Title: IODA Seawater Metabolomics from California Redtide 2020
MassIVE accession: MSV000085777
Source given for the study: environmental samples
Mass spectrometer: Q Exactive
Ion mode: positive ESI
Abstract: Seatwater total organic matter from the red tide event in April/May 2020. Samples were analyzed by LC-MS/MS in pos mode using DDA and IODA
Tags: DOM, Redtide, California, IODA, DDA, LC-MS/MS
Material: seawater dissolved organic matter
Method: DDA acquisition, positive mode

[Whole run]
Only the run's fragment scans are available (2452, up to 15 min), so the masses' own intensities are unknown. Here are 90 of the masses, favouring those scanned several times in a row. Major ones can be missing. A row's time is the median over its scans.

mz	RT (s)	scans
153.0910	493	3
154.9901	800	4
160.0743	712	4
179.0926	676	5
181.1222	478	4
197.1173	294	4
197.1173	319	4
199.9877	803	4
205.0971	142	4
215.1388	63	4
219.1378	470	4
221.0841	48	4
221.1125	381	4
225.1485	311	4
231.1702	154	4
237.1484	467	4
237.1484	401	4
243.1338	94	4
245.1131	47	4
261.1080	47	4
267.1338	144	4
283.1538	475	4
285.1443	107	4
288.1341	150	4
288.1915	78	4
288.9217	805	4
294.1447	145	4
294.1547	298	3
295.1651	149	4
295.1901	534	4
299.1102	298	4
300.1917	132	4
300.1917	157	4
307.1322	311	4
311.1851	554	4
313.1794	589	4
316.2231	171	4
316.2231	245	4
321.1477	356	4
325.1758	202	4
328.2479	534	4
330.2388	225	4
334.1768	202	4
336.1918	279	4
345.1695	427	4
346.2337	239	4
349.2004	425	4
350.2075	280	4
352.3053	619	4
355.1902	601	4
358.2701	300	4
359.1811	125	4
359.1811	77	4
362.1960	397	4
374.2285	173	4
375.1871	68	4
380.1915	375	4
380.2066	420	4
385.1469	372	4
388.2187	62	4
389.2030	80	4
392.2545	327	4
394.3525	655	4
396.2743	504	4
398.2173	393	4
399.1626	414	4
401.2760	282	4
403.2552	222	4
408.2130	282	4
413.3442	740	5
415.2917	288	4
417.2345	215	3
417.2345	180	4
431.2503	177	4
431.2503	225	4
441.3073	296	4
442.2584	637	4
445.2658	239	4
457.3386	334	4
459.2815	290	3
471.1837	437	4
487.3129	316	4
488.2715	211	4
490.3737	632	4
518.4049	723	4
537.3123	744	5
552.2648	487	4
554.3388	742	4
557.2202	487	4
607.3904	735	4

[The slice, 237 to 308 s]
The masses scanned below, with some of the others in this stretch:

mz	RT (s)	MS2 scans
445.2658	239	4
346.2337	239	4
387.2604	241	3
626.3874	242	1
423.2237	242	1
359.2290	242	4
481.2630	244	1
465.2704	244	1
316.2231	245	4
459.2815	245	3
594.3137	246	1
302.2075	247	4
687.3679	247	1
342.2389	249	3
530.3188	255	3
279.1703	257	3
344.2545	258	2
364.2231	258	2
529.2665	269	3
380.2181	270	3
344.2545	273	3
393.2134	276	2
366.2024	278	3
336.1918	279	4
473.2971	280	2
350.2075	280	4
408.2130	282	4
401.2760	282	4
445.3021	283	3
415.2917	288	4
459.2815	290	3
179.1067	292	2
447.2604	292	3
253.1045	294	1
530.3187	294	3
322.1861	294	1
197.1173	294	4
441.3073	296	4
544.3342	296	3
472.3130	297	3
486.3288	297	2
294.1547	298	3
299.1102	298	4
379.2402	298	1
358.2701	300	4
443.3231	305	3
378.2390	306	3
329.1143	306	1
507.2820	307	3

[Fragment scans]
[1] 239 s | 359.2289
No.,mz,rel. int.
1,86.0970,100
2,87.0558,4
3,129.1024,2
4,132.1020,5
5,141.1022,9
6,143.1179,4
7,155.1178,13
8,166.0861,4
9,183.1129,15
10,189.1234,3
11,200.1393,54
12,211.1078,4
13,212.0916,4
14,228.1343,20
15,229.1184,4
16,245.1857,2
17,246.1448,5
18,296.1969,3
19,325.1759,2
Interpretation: Tentatively Asn-Leu-Ile, CCC(C)C(NC(=O)C(CC(C)C)NC(=O)C(N)CC(N)=O)C(=O)O or a related isomer (C16H30N4O5, [M+H]+). Estimated probability 0.52.

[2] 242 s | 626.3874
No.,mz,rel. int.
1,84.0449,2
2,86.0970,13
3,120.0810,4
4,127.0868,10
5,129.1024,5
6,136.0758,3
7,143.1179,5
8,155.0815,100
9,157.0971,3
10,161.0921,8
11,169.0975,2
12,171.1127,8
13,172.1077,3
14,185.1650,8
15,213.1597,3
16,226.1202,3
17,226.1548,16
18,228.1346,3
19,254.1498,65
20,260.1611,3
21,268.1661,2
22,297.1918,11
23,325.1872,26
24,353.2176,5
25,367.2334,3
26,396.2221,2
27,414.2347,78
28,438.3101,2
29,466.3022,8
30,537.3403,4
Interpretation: Tentative composition C29H52N7O8+. Estimated probability 0.65.

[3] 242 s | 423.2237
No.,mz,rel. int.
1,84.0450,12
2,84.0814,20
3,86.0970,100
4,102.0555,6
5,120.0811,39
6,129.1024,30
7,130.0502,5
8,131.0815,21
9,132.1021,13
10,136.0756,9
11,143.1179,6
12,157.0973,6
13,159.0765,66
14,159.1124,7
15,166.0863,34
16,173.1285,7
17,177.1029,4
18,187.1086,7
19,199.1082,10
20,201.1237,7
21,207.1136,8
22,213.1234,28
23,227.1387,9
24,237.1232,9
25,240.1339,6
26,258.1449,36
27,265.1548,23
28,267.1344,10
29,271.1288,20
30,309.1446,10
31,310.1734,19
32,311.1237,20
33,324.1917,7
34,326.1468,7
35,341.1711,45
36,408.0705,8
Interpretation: Ion C20H31N4O6+, likely [M+H]+ of C20H30N4O6; structure open. Estimated probability 0.79.

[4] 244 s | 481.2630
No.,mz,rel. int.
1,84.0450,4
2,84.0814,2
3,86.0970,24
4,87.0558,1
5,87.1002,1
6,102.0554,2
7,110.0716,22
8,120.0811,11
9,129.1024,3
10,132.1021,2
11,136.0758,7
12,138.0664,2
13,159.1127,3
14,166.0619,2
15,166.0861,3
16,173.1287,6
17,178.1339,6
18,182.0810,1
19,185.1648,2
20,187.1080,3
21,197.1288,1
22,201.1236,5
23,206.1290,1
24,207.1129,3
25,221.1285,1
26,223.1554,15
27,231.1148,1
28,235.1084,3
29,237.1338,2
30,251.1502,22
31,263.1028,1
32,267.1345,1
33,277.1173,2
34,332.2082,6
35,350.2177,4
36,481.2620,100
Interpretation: Ion C21H38N4NaO7+, likely [M+Na]+ of C21H38N4O7; structure open. Another ion of the same compound would help confirm this. Estimated probability 0.85.

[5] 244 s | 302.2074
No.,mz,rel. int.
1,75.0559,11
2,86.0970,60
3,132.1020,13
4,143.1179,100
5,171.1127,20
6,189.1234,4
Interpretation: Fragment formulas: 143.1179 C7H15N2O+, 86.0970 C5H12N+. Ion C14H28N3O4+, likely [M+H]+ of C14H27N3O4; structure open. Estimated probability 0.99.
Ranked candidates for C14H27N3O4 [M+H]+: Gly-Ile-Ile, CCC(C)C(NC(=O)C(NC(=O)CN)C(C)CC)C(=O)O: 0.17; Gly-Leu-Ile, CCC(C)C(NC(=O)C(CC(C)C)NC(=O)CN)C(=O)O: 0.05; Gly-Ile-Leu, CCC(C)C(NC(=O)CN)C(=O)NC(CC(C)C)C(=O)O: 0.04; not listed: 0.74

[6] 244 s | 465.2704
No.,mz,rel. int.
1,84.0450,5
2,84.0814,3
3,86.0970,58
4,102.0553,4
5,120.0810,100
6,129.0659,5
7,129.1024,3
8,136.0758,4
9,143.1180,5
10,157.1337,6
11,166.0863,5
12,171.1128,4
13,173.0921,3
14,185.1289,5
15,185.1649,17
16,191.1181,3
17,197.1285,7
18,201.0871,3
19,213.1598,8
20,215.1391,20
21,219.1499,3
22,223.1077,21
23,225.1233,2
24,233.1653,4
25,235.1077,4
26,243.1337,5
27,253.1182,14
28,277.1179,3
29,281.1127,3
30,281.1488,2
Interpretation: Peaks explained: 253.1182 C12H17N2O4+, 223.1077 C11H15N2O3+, 215.1391 C10H19N2O3+, 185.1649 C10H21N2O+, 120.0810 C8H10N+, 86.0970 C5H12N+. Tentative composition C23H37N4O6+. Estimated probability 0.81.

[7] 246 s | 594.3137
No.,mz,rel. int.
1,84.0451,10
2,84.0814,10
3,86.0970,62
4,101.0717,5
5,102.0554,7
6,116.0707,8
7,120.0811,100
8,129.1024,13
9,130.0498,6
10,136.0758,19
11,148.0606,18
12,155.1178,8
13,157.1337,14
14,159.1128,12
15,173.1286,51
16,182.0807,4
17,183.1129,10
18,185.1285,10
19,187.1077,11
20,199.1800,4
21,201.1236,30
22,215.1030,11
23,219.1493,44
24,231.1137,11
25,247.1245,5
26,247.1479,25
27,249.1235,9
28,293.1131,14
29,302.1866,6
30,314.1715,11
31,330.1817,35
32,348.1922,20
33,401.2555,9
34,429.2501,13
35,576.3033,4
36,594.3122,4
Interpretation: Fragments with one fitting formula: 173.1286 C8H17N2O2+, 148.0606 C5H10NO4+, 136.0758 C8H10NO+, 120.0811 C8H10N+, 86.0970 C5H12N+. Commonly read as 136.0758 (tyrosine immonium), 120.0811 (phenylalanine immonium), 86.0970 (leucine or isoleucine immonium), though other structures fit. Formula candidates: C28H44N5O9+ 0.25.

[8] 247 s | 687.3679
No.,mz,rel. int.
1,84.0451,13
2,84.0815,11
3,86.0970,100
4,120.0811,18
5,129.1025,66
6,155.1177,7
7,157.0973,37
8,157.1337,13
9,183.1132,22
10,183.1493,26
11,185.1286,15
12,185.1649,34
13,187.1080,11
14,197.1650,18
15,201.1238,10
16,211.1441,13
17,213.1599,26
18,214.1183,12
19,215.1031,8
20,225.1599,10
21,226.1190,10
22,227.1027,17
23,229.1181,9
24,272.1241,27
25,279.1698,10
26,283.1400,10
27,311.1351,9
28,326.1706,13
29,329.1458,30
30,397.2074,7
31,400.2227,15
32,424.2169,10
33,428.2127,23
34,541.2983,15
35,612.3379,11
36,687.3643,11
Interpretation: Losses from the precursor: C2H5NO2 to 612.3379. Fragments with one fitting formula: 157.1337 C8H17N2O+, 157.0973 C7H13N2O2+, 129.1025 C6H13N2O+, 120.0811 C8H10N+, 86.0970 C5H12N+. Commonly read as 120.0811 (phenylalanine immonium), 86.0970 (leucine or isoleucine immonium), though other structures fit.

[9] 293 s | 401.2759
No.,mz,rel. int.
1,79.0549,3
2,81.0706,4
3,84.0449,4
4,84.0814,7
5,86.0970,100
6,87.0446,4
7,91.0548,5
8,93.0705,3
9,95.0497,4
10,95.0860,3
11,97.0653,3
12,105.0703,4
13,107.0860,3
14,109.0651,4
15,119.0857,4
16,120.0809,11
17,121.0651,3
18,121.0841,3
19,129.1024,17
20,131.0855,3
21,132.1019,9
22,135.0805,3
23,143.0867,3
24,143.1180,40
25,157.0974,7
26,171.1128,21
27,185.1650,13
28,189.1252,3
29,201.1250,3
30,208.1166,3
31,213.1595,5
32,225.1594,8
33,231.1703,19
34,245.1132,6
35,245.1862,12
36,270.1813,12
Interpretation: Ion C19H37N4O5+, likely [M+H]+ of C19H36N4O5; structure open. Estimated probability 0.88.

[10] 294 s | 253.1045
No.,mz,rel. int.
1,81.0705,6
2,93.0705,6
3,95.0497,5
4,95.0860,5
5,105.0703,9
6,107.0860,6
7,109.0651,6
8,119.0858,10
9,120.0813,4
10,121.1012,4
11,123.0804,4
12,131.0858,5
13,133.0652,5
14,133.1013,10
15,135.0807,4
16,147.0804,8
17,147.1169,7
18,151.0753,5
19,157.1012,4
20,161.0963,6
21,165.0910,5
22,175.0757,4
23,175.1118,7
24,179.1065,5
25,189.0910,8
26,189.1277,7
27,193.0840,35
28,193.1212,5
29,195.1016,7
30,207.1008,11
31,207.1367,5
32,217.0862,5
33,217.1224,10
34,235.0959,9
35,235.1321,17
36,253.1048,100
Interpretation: Losses from the precursor: C2H4O2 to 193.0840. Fragments with one fitting formula: 109.0651 C7H9O+, 107.0860 C8H11+, 95.0497 C6H7O+, 93.0705 C7H9+, 81.0705 C6H9+.

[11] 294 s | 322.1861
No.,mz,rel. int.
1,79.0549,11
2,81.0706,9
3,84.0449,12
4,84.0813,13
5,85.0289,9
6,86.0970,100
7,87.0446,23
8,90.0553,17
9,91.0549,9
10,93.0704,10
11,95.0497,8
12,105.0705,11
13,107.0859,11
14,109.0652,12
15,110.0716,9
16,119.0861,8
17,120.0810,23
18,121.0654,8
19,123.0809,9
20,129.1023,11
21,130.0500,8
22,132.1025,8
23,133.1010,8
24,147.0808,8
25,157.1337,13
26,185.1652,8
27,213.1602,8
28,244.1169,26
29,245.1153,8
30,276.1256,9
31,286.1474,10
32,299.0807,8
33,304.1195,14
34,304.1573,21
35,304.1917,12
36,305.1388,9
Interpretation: Tentative composition C14H28NO7+. This spectrum alone may not be enough to confirm it. Estimated probability 0.68.

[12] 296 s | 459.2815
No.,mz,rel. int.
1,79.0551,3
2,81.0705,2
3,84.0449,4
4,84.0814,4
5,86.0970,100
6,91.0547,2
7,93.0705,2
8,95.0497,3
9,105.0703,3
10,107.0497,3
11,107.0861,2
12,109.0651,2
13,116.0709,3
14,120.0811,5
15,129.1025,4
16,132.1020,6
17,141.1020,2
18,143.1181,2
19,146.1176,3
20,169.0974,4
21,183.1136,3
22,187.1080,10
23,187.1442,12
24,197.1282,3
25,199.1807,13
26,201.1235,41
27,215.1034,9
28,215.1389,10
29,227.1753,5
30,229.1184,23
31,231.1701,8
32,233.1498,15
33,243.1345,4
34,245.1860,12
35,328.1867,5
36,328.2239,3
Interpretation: Tentatively CCC(C)C(N)C(=O)NC(CC(C)C)C(=O)NC(CC(=O)O)C(=O)NC(C(=O)O)C(C)C or a related isomer (C21H38N4O7, [M+H]+). Estimated probability 0.52.

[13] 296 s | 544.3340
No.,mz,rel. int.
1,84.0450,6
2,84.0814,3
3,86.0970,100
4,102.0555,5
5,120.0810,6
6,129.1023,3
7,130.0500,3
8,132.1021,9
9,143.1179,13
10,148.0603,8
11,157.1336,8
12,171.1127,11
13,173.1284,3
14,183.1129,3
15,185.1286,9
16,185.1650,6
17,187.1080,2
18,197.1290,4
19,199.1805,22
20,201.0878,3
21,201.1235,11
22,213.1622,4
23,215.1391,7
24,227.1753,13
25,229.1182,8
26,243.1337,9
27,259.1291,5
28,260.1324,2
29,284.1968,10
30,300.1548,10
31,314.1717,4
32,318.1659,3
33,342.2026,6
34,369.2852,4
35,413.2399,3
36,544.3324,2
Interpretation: Ion C25H46N5O8+, likely [M+H]+ of C25H45N5O8; structure open. Estimated probability 0.82.

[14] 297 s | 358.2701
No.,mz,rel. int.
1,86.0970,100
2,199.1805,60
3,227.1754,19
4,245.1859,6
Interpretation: Fragments: 199.1805 C11H23N2O+, 86.0970 C5H12N+. Ion C18H36N3O4+, likely [M+H]+ of C18H35N3O4; structure open. Estimated probability 0.99.
Ranked candidates for C18H35N3O4 [M+H]+: Leu-leu-leu, CC(C)CC(N)C(=O)NC(CC(C)C)C(=O)NC(CC(C)C)C(=O)O: 0.15; Ile-Ile-Ile, CCC(C)C(N)C(=O)NC(C(=O)NC(C(=O)O)C(C)CC)C(C)CC: 0.04; not listed: 0.81

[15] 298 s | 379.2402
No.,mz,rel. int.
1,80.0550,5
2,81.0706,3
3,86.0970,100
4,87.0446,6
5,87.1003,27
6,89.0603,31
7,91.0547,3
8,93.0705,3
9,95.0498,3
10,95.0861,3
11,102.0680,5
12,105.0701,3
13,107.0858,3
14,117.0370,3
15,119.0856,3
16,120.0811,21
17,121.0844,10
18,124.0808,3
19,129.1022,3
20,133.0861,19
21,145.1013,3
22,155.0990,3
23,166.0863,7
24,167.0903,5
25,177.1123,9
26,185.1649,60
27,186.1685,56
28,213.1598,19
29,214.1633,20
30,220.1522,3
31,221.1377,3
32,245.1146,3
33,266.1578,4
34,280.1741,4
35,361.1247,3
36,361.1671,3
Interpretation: Fragments with one fitting formula: 133.0861 C6H13O3+, 120.0811 C8H10N+, 89.0603 C4H9O2+, 87.0446 C4H7O2+, 86.0970 C5H12N+. Commonly read as 133.0861 (polyethylene glycol unit), 120.0811 (phenylalanine immonium), 89.0603 (polyethylene glycol unit), though other structures fit.

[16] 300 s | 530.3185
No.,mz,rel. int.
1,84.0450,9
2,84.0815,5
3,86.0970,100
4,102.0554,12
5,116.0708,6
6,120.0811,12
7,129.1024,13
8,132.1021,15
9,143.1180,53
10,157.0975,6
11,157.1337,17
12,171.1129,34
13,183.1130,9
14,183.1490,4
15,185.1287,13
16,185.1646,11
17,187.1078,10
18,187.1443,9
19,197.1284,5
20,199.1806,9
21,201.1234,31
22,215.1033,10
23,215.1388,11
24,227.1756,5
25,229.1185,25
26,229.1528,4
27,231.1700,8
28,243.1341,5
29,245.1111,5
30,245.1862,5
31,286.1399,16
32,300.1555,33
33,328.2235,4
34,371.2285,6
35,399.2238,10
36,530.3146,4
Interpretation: Assigned product ions: 300.1555 C13H22N3O5+, 229.1185 C10H17N2O4+, 201.1234 C9H17N2O3+, 171.1129 C8H15N2O2+, 143.1180 C7H15N2O+, 86.0970 C5H12N+. Ion C24H44N5O8+, likely [M+H]+ of C24H43N5O8; structure open. Estimated probability 0.82.

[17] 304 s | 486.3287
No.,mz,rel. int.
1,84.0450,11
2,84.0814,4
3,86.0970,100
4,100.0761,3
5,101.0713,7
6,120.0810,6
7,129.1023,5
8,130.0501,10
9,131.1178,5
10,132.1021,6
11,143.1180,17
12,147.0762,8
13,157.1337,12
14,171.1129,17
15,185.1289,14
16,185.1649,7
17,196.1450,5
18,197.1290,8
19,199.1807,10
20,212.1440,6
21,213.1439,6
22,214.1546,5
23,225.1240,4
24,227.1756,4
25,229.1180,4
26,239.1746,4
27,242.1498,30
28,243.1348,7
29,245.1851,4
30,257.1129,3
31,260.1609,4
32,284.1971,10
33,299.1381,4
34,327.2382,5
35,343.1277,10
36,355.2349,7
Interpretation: Fragment formulas: 242.1498 C11H20N3O3+, 171.1129 C8H15N2O2+, 143.1180 C7H15N2O+, 86.0970 C5H12N+. Ion C23H44N5O6+, likely [M+H]+ of C23H43N5O6; structure open. Estimated probability 0.80.

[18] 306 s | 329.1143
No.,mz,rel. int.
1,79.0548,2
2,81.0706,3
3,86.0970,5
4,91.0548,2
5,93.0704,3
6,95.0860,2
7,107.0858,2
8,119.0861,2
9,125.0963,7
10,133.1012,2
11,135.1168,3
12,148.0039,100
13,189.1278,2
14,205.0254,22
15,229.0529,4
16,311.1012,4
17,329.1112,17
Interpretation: Tentative composition C12H22N2NaO5S+. Estimated probability 0.70.
Ranked candidates for C12H22N2O5S [M+Na]+: CCCCCC=CC(=O)NCC(=O)NCCS(=O)(=O)O (in silico): 0.18; not listed: 0.82

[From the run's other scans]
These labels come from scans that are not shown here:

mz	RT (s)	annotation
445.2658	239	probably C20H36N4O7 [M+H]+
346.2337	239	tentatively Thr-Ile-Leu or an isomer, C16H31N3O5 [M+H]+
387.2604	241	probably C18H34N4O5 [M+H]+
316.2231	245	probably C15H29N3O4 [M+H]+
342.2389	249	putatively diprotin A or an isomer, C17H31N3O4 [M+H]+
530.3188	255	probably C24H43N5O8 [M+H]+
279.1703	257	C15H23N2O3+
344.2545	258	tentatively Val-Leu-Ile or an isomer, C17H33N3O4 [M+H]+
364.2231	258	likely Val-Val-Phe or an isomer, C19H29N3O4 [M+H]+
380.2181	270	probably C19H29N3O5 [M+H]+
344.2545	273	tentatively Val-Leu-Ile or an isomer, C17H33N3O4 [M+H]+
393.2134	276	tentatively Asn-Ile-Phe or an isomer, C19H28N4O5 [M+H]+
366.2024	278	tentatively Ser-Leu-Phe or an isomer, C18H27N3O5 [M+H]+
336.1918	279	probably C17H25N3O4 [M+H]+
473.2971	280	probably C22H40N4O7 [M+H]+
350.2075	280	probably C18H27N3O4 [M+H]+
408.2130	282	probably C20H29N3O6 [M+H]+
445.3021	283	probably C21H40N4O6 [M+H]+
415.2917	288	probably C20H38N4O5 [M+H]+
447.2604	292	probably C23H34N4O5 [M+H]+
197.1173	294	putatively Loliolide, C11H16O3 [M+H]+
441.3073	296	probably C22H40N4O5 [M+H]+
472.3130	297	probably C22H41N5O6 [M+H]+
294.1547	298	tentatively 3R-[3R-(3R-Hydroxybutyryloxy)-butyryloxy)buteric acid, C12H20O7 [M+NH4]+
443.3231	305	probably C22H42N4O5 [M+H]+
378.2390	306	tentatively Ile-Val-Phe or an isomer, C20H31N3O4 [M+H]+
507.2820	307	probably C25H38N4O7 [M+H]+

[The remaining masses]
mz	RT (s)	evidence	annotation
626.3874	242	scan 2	tentatively C29H52N7O8+
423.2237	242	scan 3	probably C20H30N4O6 [M+H]+
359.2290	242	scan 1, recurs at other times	tentatively Asn-Leu-Ile or an isomer, C16H30N4O5 [M+H]+ (perhaps background, or a peak's tail)
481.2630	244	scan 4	probably C21H38N4O7 [M+Na]+
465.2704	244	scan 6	tentatively C23H37N4O6+
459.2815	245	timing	probably [M+H]+ of the molecule that gives 481.2630 (C21H38N4O7)
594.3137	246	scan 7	unlabelled
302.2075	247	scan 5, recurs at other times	probably C14H27N3O4 [M+H]+ (perhaps background, or a peak's tail)
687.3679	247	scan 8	unlabelled
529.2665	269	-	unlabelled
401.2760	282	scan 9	probably C19H36N4O5 [M+H]+
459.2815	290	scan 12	tentatively CCC(C)C(N)C(=O)NC(CC(C)C)C(=O)NC(CC(=O)O)C(=O)NC(C(=O)O)C(C)C or an isomer, C21H38N4O7 [M+H]+
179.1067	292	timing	probably [M+H-H2O]+ of the molecule that gives 197.1173 (putatively Loliolide)
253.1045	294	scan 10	unlabelled
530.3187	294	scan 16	probably C24H43N5O8 [M+H]+
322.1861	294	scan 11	tentatively C14H28NO7+
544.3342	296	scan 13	probably C25H45N5O8 [M+H]+
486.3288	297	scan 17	probably C23H43N5O6 [M+H]+
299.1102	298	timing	probably [M+Na]+ of the molecule that gives 294.1547 (C12H20O7)
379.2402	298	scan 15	unlabelled
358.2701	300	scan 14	probably C18H35N3O4 [M+H]+
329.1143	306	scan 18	tentatively C12H22N2NaO5S+

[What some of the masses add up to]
- At 244 s, 2 masses probably come from one molecule, C21H38N4O7: 481.2630 [M+Na]+ and 459.2815 [M+H]+.
- At 294 s, 2 masses probably come from one molecule, putatively Loliolide (C11H16O3): 197.1173 [M+H]+ and 179.1067 [M+H-H2O]+.
- At 298 s, 2 masses probably come from one molecule, tentatively 3R-[3R-(3R-Hydroxybutyryloxy)-butyryloxy)buteric acid (C12H20O7): 294.1547 [M+NH4]+ and 299.1102 [M+Na]+.